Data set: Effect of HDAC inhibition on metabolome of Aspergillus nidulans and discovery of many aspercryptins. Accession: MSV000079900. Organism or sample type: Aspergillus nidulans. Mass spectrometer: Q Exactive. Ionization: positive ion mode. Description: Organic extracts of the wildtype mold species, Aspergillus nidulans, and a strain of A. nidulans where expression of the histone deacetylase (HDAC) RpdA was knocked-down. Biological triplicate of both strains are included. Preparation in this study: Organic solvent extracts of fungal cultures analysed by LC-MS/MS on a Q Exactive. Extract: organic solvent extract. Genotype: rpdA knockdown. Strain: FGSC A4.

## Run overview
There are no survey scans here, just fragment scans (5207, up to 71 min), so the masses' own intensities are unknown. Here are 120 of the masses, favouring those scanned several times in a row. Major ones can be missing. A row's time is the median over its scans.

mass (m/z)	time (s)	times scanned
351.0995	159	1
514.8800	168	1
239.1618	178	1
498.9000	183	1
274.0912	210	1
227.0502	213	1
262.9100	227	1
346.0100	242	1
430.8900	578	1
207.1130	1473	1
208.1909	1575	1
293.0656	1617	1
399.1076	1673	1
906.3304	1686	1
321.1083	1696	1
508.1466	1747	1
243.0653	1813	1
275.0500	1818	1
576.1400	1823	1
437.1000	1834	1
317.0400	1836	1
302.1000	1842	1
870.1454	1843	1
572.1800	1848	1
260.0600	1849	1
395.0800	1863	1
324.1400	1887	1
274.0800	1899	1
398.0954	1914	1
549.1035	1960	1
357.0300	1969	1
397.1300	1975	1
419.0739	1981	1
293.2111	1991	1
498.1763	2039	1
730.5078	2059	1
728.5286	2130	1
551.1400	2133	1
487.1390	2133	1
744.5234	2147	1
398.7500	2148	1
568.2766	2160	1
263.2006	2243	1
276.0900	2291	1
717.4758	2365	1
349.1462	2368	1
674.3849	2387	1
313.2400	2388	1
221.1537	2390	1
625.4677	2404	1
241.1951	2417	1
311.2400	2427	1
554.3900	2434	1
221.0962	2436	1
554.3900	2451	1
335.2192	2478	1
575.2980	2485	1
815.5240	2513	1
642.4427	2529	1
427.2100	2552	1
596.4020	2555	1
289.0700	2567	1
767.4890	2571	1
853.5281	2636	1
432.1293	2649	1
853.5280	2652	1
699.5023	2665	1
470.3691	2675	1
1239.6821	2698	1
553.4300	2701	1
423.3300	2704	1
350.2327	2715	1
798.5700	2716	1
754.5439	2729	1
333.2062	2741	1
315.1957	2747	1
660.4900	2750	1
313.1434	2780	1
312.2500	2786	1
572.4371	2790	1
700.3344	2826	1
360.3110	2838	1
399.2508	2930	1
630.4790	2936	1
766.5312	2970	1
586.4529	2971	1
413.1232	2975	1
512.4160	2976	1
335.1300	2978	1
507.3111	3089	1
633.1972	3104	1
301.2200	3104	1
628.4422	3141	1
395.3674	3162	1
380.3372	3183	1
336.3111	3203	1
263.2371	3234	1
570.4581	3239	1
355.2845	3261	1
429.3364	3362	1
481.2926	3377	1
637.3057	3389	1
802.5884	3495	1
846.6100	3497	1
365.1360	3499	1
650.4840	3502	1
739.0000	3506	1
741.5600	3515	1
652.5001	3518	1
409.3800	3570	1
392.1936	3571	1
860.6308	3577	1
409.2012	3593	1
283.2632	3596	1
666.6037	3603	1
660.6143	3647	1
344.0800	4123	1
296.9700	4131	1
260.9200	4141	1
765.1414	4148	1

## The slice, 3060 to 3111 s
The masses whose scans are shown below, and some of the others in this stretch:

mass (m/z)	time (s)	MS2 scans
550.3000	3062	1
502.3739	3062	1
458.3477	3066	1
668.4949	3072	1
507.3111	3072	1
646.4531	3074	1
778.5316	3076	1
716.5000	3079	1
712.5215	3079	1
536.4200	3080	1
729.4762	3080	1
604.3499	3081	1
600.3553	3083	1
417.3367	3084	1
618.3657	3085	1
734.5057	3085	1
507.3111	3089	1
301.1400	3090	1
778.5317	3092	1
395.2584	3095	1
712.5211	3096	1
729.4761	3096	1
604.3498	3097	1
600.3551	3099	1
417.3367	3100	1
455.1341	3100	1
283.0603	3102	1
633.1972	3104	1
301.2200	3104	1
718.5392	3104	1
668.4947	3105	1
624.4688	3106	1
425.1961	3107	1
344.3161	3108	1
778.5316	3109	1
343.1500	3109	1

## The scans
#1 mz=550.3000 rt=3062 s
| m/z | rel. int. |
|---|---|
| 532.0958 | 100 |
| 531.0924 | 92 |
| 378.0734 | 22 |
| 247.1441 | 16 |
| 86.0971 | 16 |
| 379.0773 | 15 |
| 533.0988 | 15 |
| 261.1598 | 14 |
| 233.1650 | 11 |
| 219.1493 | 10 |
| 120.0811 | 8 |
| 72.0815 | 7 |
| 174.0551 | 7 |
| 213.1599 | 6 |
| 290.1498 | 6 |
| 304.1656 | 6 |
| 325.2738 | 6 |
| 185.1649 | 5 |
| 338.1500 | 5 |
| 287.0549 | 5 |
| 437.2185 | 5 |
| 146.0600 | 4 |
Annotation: Fragments with one fitting formula: 120.0811 C8H10N+, 86.0971 C5H12N+, 72.0815 C4H10N+. Commonly read as 86.0971 (leucine or isoleucine immonium), though other structures fit. Formula: undetermined. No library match.

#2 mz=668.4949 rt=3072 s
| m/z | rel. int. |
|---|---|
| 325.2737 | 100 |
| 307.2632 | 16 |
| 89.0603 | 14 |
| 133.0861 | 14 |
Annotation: C34H70NO11+; most likely C34H66O11 as [M+NH4]+. No structure assigned. Confidence 0.77.
Fragment ions: 89.0603: C4H9O2+; 133.0861: C6H13O3+; 307.2632: C20H35O2+; 325.2737: C20H37O3+

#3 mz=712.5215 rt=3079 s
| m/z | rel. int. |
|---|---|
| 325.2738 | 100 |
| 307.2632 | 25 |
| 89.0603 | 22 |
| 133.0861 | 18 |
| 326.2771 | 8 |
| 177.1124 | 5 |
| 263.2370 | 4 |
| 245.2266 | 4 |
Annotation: C36H74NO12+; most likely C36H70O12 as [M+NH4]+. No structure assigned. Confidence 0.78.
Fragment ions: 89.0603: C4H9O2+; 133.0861: C6H13O3+; 177.1124: C8H17O4+; 245.2266: C18H29+; 263.2370: C18H31O+; 307.2632: C20H35O2+; 325.2738: C20H37O3+

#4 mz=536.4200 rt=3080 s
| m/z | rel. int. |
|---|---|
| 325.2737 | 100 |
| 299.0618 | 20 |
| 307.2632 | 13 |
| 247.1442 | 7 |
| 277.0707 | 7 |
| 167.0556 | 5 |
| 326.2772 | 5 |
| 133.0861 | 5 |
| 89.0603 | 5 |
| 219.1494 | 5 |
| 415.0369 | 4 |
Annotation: C28H58NO8+; most likely C28H54O8 as [M+NH4]+. No structure assigned. Some main peaks are unassigned, so the spectrum may be mixed.

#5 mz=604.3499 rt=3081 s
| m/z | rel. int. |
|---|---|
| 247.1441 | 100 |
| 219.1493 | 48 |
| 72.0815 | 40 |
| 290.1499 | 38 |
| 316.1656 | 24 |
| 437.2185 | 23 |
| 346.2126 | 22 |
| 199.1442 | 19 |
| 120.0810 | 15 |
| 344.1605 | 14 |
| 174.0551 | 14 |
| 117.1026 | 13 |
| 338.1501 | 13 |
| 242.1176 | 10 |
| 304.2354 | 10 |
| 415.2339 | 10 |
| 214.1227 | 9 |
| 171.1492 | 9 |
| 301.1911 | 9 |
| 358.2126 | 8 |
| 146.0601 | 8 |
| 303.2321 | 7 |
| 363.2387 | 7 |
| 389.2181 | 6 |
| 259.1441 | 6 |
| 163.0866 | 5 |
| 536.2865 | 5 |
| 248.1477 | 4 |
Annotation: [M+H]+ of C34H45N5O5; a weak lead is Nidulanin A, C=CC(C)(C)Nc1ccccc1C(=O)CC1NC(=O)C(C(C)C)NC(=O)C(C(C)C)NC(=O)C(Cc2ccccc2)NC1=O or something close to it. Confidence 0.51. Likely class: Carboxylic acids and derivatives.
Fragment ions: 72.0815: C4H10N+; 117.1026: C5H13N2O+; 120.0810: C8H10N+; 146.0601: C9H8NO+; 163.0866: C9H11N2O+; 171.1492: C9H19N2O+; 174.0551: C10H8NO2+; 199.1442: C10H19N2O2+; 214.1227: C14H16NO+; 219.1493: C13H19N2O+; 242.1176: C15H16NO2+; 247.1441: C14H19N2O2+; 259.1441: C15H19N2O2+; 290.1499: C15H20N3O3+; 301.1911: C18H25N2O2+; 303.2321: C20H31O2+; 304.2354: C13H30N5O3+; 316.1656: C17H22N3O3+; 338.1501: C19H20N3O3+; 344.1605: C18H22N3O4+; 346.2126: C19H28N3O3+; 358.2126: C20H28N3O3+; 363.2387: C19H31N4O3+; 389.2181: C20H29N4O4+; 415.2339: C22H31N4O4+; 437.2185: C24H29N4O4+; 536.2865: C29H38N5O5+ (loss of C5H8)
Ranked candidates for C34H45N5O5 [M+H]+: Nidulanin A, C=CC(C)(C)Nc1ccccc1C(=O)CC1NC(=O)C(C(C)C)NC(=O)C(C(C)C)NC(=O)C(Cc2ccccc2)NC1=O 39%; C=CC(C)(C)Nc1ccccc1C(=O)CC1NC(=O)C(Cc2ccccc2)NC(=O)C(C(C)C)NC(=O)C(C(C)C)NC1=O 16%; none of these 45%

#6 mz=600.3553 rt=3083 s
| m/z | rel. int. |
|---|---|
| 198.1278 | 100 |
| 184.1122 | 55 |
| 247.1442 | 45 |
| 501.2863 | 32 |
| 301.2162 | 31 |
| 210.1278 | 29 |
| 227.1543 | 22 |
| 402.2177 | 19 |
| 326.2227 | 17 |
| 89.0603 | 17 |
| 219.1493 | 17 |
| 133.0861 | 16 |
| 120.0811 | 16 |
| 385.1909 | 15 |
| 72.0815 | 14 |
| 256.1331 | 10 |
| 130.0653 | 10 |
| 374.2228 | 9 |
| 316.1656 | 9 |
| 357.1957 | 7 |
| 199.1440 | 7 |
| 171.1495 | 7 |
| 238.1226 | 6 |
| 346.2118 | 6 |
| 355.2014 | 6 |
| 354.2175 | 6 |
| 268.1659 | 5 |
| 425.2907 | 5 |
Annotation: Best ion formula, uncertain: C35H46N5O4+. Another ion of the same compound would help confirm this. Confidence 0.89.
Fragment ions: 72.0815: C4H10N+; 120.0811: C8H10N+; 130.0653: C9H8N+; 171.1495: C9H19N2O+; 184.1122: C13H14N+; 198.1278: C14H16N+; 199.1440: C10H19N2O2+; 210.1278: C15H16N+; 219.1493: C13H19N2O+; 227.1543: C15H19N2+; 238.1226: C16H16NO+; 247.1442: C14H19N2O2+; 256.1331: C16H18NO2+; 268.1659: C13H22N3O3+; 301.2162: C20H29O2+; 316.1656: C17H22N3O3+; 326.2227: C20H28N3O+; 346.2118: C19H28N3O3+; 354.2175: C21H28N3O2+; 374.2228: C24H28N3O+; 402.2177: C25H28N3O2+; 425.2907: C25H37N4O2+; 501.2863: C30H37N4O3+ (loss of C5H9NO)

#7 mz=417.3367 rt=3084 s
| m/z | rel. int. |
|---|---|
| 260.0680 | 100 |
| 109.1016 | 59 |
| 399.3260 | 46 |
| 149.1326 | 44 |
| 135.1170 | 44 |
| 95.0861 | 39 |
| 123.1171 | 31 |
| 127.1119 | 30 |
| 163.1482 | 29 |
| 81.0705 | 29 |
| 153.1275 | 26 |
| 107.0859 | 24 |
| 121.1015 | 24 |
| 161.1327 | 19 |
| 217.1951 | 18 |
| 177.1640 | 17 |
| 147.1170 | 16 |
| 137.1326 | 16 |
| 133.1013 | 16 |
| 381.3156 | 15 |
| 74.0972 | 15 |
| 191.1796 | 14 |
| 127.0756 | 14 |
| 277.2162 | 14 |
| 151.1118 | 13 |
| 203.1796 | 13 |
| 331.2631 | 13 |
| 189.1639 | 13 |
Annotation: Ion formula C27H45O3+; adduct and structure open. Confidence 1.00.
Fragment ions: 81.0705: C6H9+; 95.0861: C7H11+; 107.0859: C8H11+; 109.1016: C8H13+; 121.1015: C9H13+; 123.1171: C9H15+; 127.0756: C7H11O2+; 127.1119: C8H15O+; 133.1013: C10H13+; 135.1170: C10H15+; 137.1326: C10H17+; 147.1170: C11H15+; 149.1326: C11H17+; 151.1118: C10H15O+; 153.1275: C10H17O+; 161.1327: C12H17+; 163.1482: C12H19+; 177.1640: C13H21+; 189.1639: C14H21+; 191.1796: C14H23+; 203.1796: C15H23+; 217.1951: C16H25+; 277.2162: C18H29O2+; 331.2631: C22H35O2+ (loss of C5H10O); 381.3156: C27H41O+ (loss of 2 H2O); 399.3260: C27H43O2+ (loss of H2O)

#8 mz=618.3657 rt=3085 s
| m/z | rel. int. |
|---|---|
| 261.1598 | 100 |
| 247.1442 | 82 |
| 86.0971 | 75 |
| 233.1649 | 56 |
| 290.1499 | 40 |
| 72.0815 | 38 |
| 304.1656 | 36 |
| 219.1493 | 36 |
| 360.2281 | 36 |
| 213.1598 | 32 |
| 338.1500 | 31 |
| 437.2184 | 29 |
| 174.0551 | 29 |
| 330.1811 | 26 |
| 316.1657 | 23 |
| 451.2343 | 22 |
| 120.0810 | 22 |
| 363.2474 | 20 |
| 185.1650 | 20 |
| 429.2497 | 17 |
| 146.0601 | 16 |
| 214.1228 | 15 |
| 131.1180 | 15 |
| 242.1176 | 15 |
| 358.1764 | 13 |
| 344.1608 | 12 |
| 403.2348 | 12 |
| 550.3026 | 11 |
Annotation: C35H48N5O5+; most likely C35H47N5O5 as [M+H]+. No structure assigned. Confidence 0.88. Likely class: Carboxylic acids and derivatives.
Fragment ions: 72.0815: C4H10N+; 86.0971: C5H12N+; 120.0810: C8H10N+; 131.1180: C6H15N2O+; 146.0601: C9H8NO+; 174.0551: C10H8NO2+; 185.1650: C10H21N2O+; 213.1598: C11H21N2O2+; 214.1228: C14H16NO+; 219.1493: C13H19N2O+; 233.1649: C14H21N2O+; 242.1176: C15H16NO2+; 247.1442: C14H19N2O2+; 261.1598: C15H21N2O2+; 290.1499: C15H20N3O3+; 304.1656: C16H22N3O3+; 316.1657: C17H22N3O3+; 330.1811: C18H24N3O3+; 338.1500: C19H20N3O3+; 344.1608: C18H22N3O4+; 358.1764: C19H24N3O4+; 360.2281: C20H30N3O3+; 403.2348: C21H31N4O4+; 429.2497: C23H33N4O4+; 437.2184: C24H29N4O4+; 451.2343: C25H31N4O4+; 550.3026: C30H40N5O5+ (loss of C5H8)

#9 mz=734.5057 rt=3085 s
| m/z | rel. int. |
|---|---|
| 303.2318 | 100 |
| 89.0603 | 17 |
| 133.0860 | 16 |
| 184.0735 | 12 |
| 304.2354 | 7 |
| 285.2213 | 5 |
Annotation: Best ion formula, uncertain: C36H73NNaO12+. Another ion of the same compound would help confirm this. Confidence 0.69.
Fragment ions: 89.0603: C4H9O2+; 133.0860: C6H13O3+

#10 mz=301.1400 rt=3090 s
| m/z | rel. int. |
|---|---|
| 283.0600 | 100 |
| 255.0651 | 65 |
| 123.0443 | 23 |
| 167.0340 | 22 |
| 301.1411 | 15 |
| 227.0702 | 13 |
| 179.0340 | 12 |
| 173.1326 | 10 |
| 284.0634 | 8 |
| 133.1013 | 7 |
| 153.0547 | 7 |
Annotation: Best ion formula, uncertain: C13H21N2O6+. This spectrum alone may not be enough to confirm it. Some main peaks are unassigned, so the spectrum may be mixed.

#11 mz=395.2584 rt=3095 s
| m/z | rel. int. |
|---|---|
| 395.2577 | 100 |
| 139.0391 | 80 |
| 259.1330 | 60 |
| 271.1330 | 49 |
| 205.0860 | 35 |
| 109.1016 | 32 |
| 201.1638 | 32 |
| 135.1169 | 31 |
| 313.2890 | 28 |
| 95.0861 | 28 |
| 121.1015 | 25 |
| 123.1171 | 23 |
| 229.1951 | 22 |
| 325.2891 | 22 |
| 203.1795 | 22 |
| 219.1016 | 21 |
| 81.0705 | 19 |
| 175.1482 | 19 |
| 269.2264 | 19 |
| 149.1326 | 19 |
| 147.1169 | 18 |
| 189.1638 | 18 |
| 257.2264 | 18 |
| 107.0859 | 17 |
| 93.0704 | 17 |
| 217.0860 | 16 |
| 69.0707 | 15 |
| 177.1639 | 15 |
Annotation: Best ion formula, uncertain: C26H35O3+. Confidence 0.81.
Fragment ions: 69.0707: C5H9+; 81.0705: C6H9+; 93.0704: C7H9+; 95.0861: C7H11+; 107.0859: C8H11+; 109.1016: C8H13+; 121.1015: C9H13+; 123.1171: C9H15+; 135.1169: C10H15+; 139.0391: C7H7O3+; 147.1169: C11H15+; 149.1326: C11H17+; 175.1482: C13H19+; 177.1639: C13H21+; 189.1638: C14H21+; 201.1638: C15H21+; 203.1795: C15H23+; 205.0860: C12H13O3+; 217.0860: C13H13O3+; 219.1016: C13H15O3+; 229.1951: C17H25+; 257.2264: C19H29+; 259.1330: C16H19O3+; 269.2264: C20H29+; 271.1330: C17H19O3+; 395.2577: precursor

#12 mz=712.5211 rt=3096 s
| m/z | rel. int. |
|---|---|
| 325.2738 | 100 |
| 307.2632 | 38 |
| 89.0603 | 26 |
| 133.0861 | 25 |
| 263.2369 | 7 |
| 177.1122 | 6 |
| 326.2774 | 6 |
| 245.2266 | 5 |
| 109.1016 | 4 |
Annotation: C36H74NO12+; most likely C36H70O12 as [M+NH4]+. No structure assigned. Confidence 0.77.
Fragment ions: 89.0603: C4H9O2+; 109.1016: C8H13+; 133.0861: C6H13O3+; 177.1122: C8H17O4+; 245.2266: C18H29+; 263.2369: C18H31O+; 307.2632: C20H35O2+; 325.2738: C20H37O3+

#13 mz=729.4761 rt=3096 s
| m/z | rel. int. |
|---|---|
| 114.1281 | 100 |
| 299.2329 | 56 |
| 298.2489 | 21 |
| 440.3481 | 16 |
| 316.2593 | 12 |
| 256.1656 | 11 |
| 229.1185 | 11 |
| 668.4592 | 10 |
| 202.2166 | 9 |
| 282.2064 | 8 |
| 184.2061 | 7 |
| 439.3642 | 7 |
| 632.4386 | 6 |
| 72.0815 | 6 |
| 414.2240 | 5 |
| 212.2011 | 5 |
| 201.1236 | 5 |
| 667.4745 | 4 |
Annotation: Fragments with one fitting formula: 114.1281 C7H16N+, 72.0815 C4H10N+. Formula: undetermined. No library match.

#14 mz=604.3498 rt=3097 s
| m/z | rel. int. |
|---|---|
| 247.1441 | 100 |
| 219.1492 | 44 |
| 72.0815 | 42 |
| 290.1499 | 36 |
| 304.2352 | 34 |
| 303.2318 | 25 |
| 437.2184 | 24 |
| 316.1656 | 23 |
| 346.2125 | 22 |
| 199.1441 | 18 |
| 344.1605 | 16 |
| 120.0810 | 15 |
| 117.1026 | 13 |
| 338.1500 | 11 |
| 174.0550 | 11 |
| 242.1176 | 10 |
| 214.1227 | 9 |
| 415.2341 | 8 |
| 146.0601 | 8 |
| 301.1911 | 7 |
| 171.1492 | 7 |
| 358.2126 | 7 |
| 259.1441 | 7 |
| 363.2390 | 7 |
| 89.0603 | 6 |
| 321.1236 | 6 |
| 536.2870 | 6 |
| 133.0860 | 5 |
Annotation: [M+H]+ of C34H45N5O5; a weak lead is Nidulanin A, C=CC(C)(C)Nc1ccccc1C(=O)CC1NC(=O)C(C(C)C)NC(=O)C(C(C)C)NC(=O)C(Cc2ccccc2)NC1=O or something close to it. Confidence 0.51. Likely class: Carboxylic acids and derivatives.
Fragment ions: 72.0815: C4H10N+; 117.1026: C5H13N2O+; 120.0810: C8H10N+; 146.0601: C9H8NO+; 171.1492: C9H19N2O+; 174.0550: C10H8NO2+; 199.1441: C10H19N2O2+; 214.1227: C14H16NO+; 219.1492: C13H19N2O+; 242.1176: C15H16NO2+; 247.1441: C14H19N2O2+; 259.1441: C15H19N2O2+; 290.1499: C15H20N3O3+; 301.1911: C18H25N2O2+; 303.2318: C20H31O2+; 304.2352: C13H30N5O3+; 316.1656: C17H22N3O3+; 321.1236: C19H17N2O3+; 338.1500: C19H20N3O3+; 344.1605: C18H22N3O4+; 346.2125: C19H28N3O3+; 358.2126: C20H28N3O3+; 363.2390: C19H31N4O3+; 415.2341: C22H31N4O4+; 437.2184: C24H29N4O4+; 536.2870: C29H38N5O5+ (loss of C5H8)
Ranked candidates for C34H45N5O5 [M+H]+: Nidulanin A, C=CC(C)(C)Nc1ccccc1C(=O)CC1NC(=O)C(C(C)C)NC(=O)C(C(C)C)NC(=O)C(Cc2ccccc2)NC1=O 39%; C=CC(C)(C)Nc1ccccc1C(=O)CC1NC(=O)C(Cc2ccccc2)NC(=O)C(C(C)C)NC(=O)C(C(C)C)NC1=O 16%; none of these 45%

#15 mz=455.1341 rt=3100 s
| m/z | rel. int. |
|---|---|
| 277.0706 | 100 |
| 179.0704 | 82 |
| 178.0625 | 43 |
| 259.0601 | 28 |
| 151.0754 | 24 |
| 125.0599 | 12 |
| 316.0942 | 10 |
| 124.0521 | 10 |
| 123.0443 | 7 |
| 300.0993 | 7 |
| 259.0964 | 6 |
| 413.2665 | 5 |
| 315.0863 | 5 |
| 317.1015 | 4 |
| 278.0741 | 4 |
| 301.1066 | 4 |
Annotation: Ion formula C24H23O9+; adduct and structure open. Confidence 0.95.
Fragment ions: 123.0443: C7H7O2+; 125.0599: C7H9O2+; 151.0754: C9H11O2+; 178.0625: C10H10O3+•; 179.0704: C10H11O3+; 259.0601: C14H11O5+; 259.0964: C15H15O4+; 277.0706: C14H13O6+; 301.1066: C17H17O5+; 315.0863: C17H15O6+; 317.1015: C17H17O6+

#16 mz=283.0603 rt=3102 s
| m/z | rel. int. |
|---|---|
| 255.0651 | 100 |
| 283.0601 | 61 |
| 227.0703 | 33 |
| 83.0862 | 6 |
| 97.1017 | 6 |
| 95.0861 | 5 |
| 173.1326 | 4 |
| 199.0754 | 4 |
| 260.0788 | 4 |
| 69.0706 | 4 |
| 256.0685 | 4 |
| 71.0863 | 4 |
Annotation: Ion formula C16H11O5+; adduct and structure open. Confidence 0.98.
Fragment ions: 199.0754: C13H11O2+ (loss of C3O3); 227.0703: C14H11O3+ (loss of C2O2); 255.0651: C15H11O4+ (loss of CO); 283.0601: precursor

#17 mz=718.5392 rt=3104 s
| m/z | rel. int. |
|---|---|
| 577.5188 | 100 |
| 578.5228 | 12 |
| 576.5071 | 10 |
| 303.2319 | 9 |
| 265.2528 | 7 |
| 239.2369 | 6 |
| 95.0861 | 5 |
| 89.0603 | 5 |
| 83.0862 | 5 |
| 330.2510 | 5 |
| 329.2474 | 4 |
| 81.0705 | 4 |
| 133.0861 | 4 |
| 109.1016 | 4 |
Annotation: phosphatidylethanolamine; PE 34:1; C39H76NO8P; [M+H]+.
Fragment ions: 81.0705: C6H9+; 83.0862: C6H11+; 95.0861: C7H11+; 109.1016: C8H13+; 239.2369: C16H31O+; 265.2528: C18H33O+; 303.2319: C20H31O2+; 329.2474: C22H33O2+; 577.5188: C37H69O4+

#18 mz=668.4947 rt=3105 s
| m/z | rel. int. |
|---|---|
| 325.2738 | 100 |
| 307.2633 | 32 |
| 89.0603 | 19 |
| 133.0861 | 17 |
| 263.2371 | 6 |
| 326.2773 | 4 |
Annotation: C34H70NO11+; most likely C34H66O11 as [M+NH4]+. No structure assigned. Confidence 0.91.
Fragment ions: 89.0603: C4H9O2+; 133.0861: C6H13O3+; 263.2371: C18H31O+; 307.2633: C20H35O2+; 325.2738: C20H37O3+

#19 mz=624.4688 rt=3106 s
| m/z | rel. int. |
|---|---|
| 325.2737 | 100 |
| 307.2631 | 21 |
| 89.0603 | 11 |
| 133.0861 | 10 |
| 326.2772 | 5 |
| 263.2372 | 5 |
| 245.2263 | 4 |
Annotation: C32H66NO10+; most likely C32H62O10 as [M+NH4]+. No structure assigned. Confidence 0.93.
Fragment ions: 89.0603: C4H9O2+; 133.0861: C6H13O3+; 245.2263: C18H29+; 263.2372: C18H31O+; 307.2631: C20H35O2+; 325.2737: C20H37O3+

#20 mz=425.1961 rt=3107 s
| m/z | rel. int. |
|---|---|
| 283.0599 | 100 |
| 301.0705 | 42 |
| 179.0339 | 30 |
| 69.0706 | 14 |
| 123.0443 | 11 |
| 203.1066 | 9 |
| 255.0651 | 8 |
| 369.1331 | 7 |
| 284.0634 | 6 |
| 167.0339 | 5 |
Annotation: Ion formula C25H29O6+; adduct and structure open. Confidence 1.00.
Fragment ions: 69.0706: C5H9+; 123.0443: C7H7O2+; 167.0339: C8H7O4+; 179.0339: C9H7O4+; 203.1066: C13H15O2+; 255.0651: C15H11O4+; 283.0599: C16H11O5+; 301.0705: C16H13O6+; 369.1331: C21H21O6+ (loss of C4H8)

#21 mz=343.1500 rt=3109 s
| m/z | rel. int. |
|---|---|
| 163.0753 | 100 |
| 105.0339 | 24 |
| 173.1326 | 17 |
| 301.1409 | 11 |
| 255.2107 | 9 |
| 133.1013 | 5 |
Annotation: Neutral losses: C2H2O to 301.1409. Fragments with one fitting formula: 173.1326 C13H17+. Candidate ion formulas, none certain: C15H23N2O7+ 0.38. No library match.

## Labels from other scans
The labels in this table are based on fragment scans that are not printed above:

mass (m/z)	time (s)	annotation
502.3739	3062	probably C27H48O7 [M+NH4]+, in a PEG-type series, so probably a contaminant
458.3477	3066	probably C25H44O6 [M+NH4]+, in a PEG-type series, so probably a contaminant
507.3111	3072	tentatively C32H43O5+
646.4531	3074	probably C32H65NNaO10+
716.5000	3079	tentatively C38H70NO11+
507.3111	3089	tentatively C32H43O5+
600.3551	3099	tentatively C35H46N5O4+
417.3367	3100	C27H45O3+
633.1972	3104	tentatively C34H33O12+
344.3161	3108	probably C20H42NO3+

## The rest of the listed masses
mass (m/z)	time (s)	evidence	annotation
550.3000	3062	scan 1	unknown
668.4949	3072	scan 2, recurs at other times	probably C34H66O11 [M+NH4]+ (perhaps background, or a peak's tail)
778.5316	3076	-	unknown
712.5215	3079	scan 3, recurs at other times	probably C36H70O12 [M+NH4]+ (perhaps background, or a peak's tail)
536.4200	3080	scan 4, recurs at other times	probably C28H54O8 [M+NH4]+ (the spectrum may be mixed) (perhaps background, or a peak's tail)
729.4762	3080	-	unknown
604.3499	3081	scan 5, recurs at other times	tentatively Nidulanin A or an isomer, C34H45N5O5 [M+H]+ (perhaps background, or a peak's tail)
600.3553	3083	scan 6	tentatively C35H46N5O4+
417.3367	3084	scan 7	C27H45O3+
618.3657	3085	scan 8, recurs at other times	probably C35H47N5O5 [M+H]+ (perhaps background, or a peak's tail)
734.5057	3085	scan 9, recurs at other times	tentatively C36H73NNaO12+ (perhaps background, or a peak's tail)
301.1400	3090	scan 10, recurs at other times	tentatively C13H21N2O6+ (the spectrum may be mixed) (perhaps background, or a peak's tail)
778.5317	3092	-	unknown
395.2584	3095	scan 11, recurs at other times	tentatively C26H35O3+ (perhaps background, or a peak's tail)
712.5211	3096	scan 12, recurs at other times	probably C36H70O12 [M+NH4]+ (perhaps background, or a peak's tail)
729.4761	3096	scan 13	unknown
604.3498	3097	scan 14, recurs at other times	tentatively Nidulanin A or an isomer, C34H45N5O5 [M+H]+ (perhaps background, or a peak's tail)
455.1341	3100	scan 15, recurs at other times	C24H23O9+ (perhaps background, or a peak's tail)
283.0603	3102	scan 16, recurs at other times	C16H11O5+ (perhaps background, or a peak's tail)
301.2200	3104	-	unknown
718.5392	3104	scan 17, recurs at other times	PE 34:1, C39H76NO8P [M+H]+ (perhaps background, or a peak's tail)
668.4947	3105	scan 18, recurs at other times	probably C34H66O11 [M+NH4]+ (perhaps background, or a peak's tail)
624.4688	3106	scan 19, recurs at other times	probably C32H62O10 [M+NH4]+ (perhaps background, or a peak's tail)
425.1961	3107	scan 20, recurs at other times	C25H29O6+ (perhaps background, or a peak's tail)
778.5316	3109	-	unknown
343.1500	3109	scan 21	unknown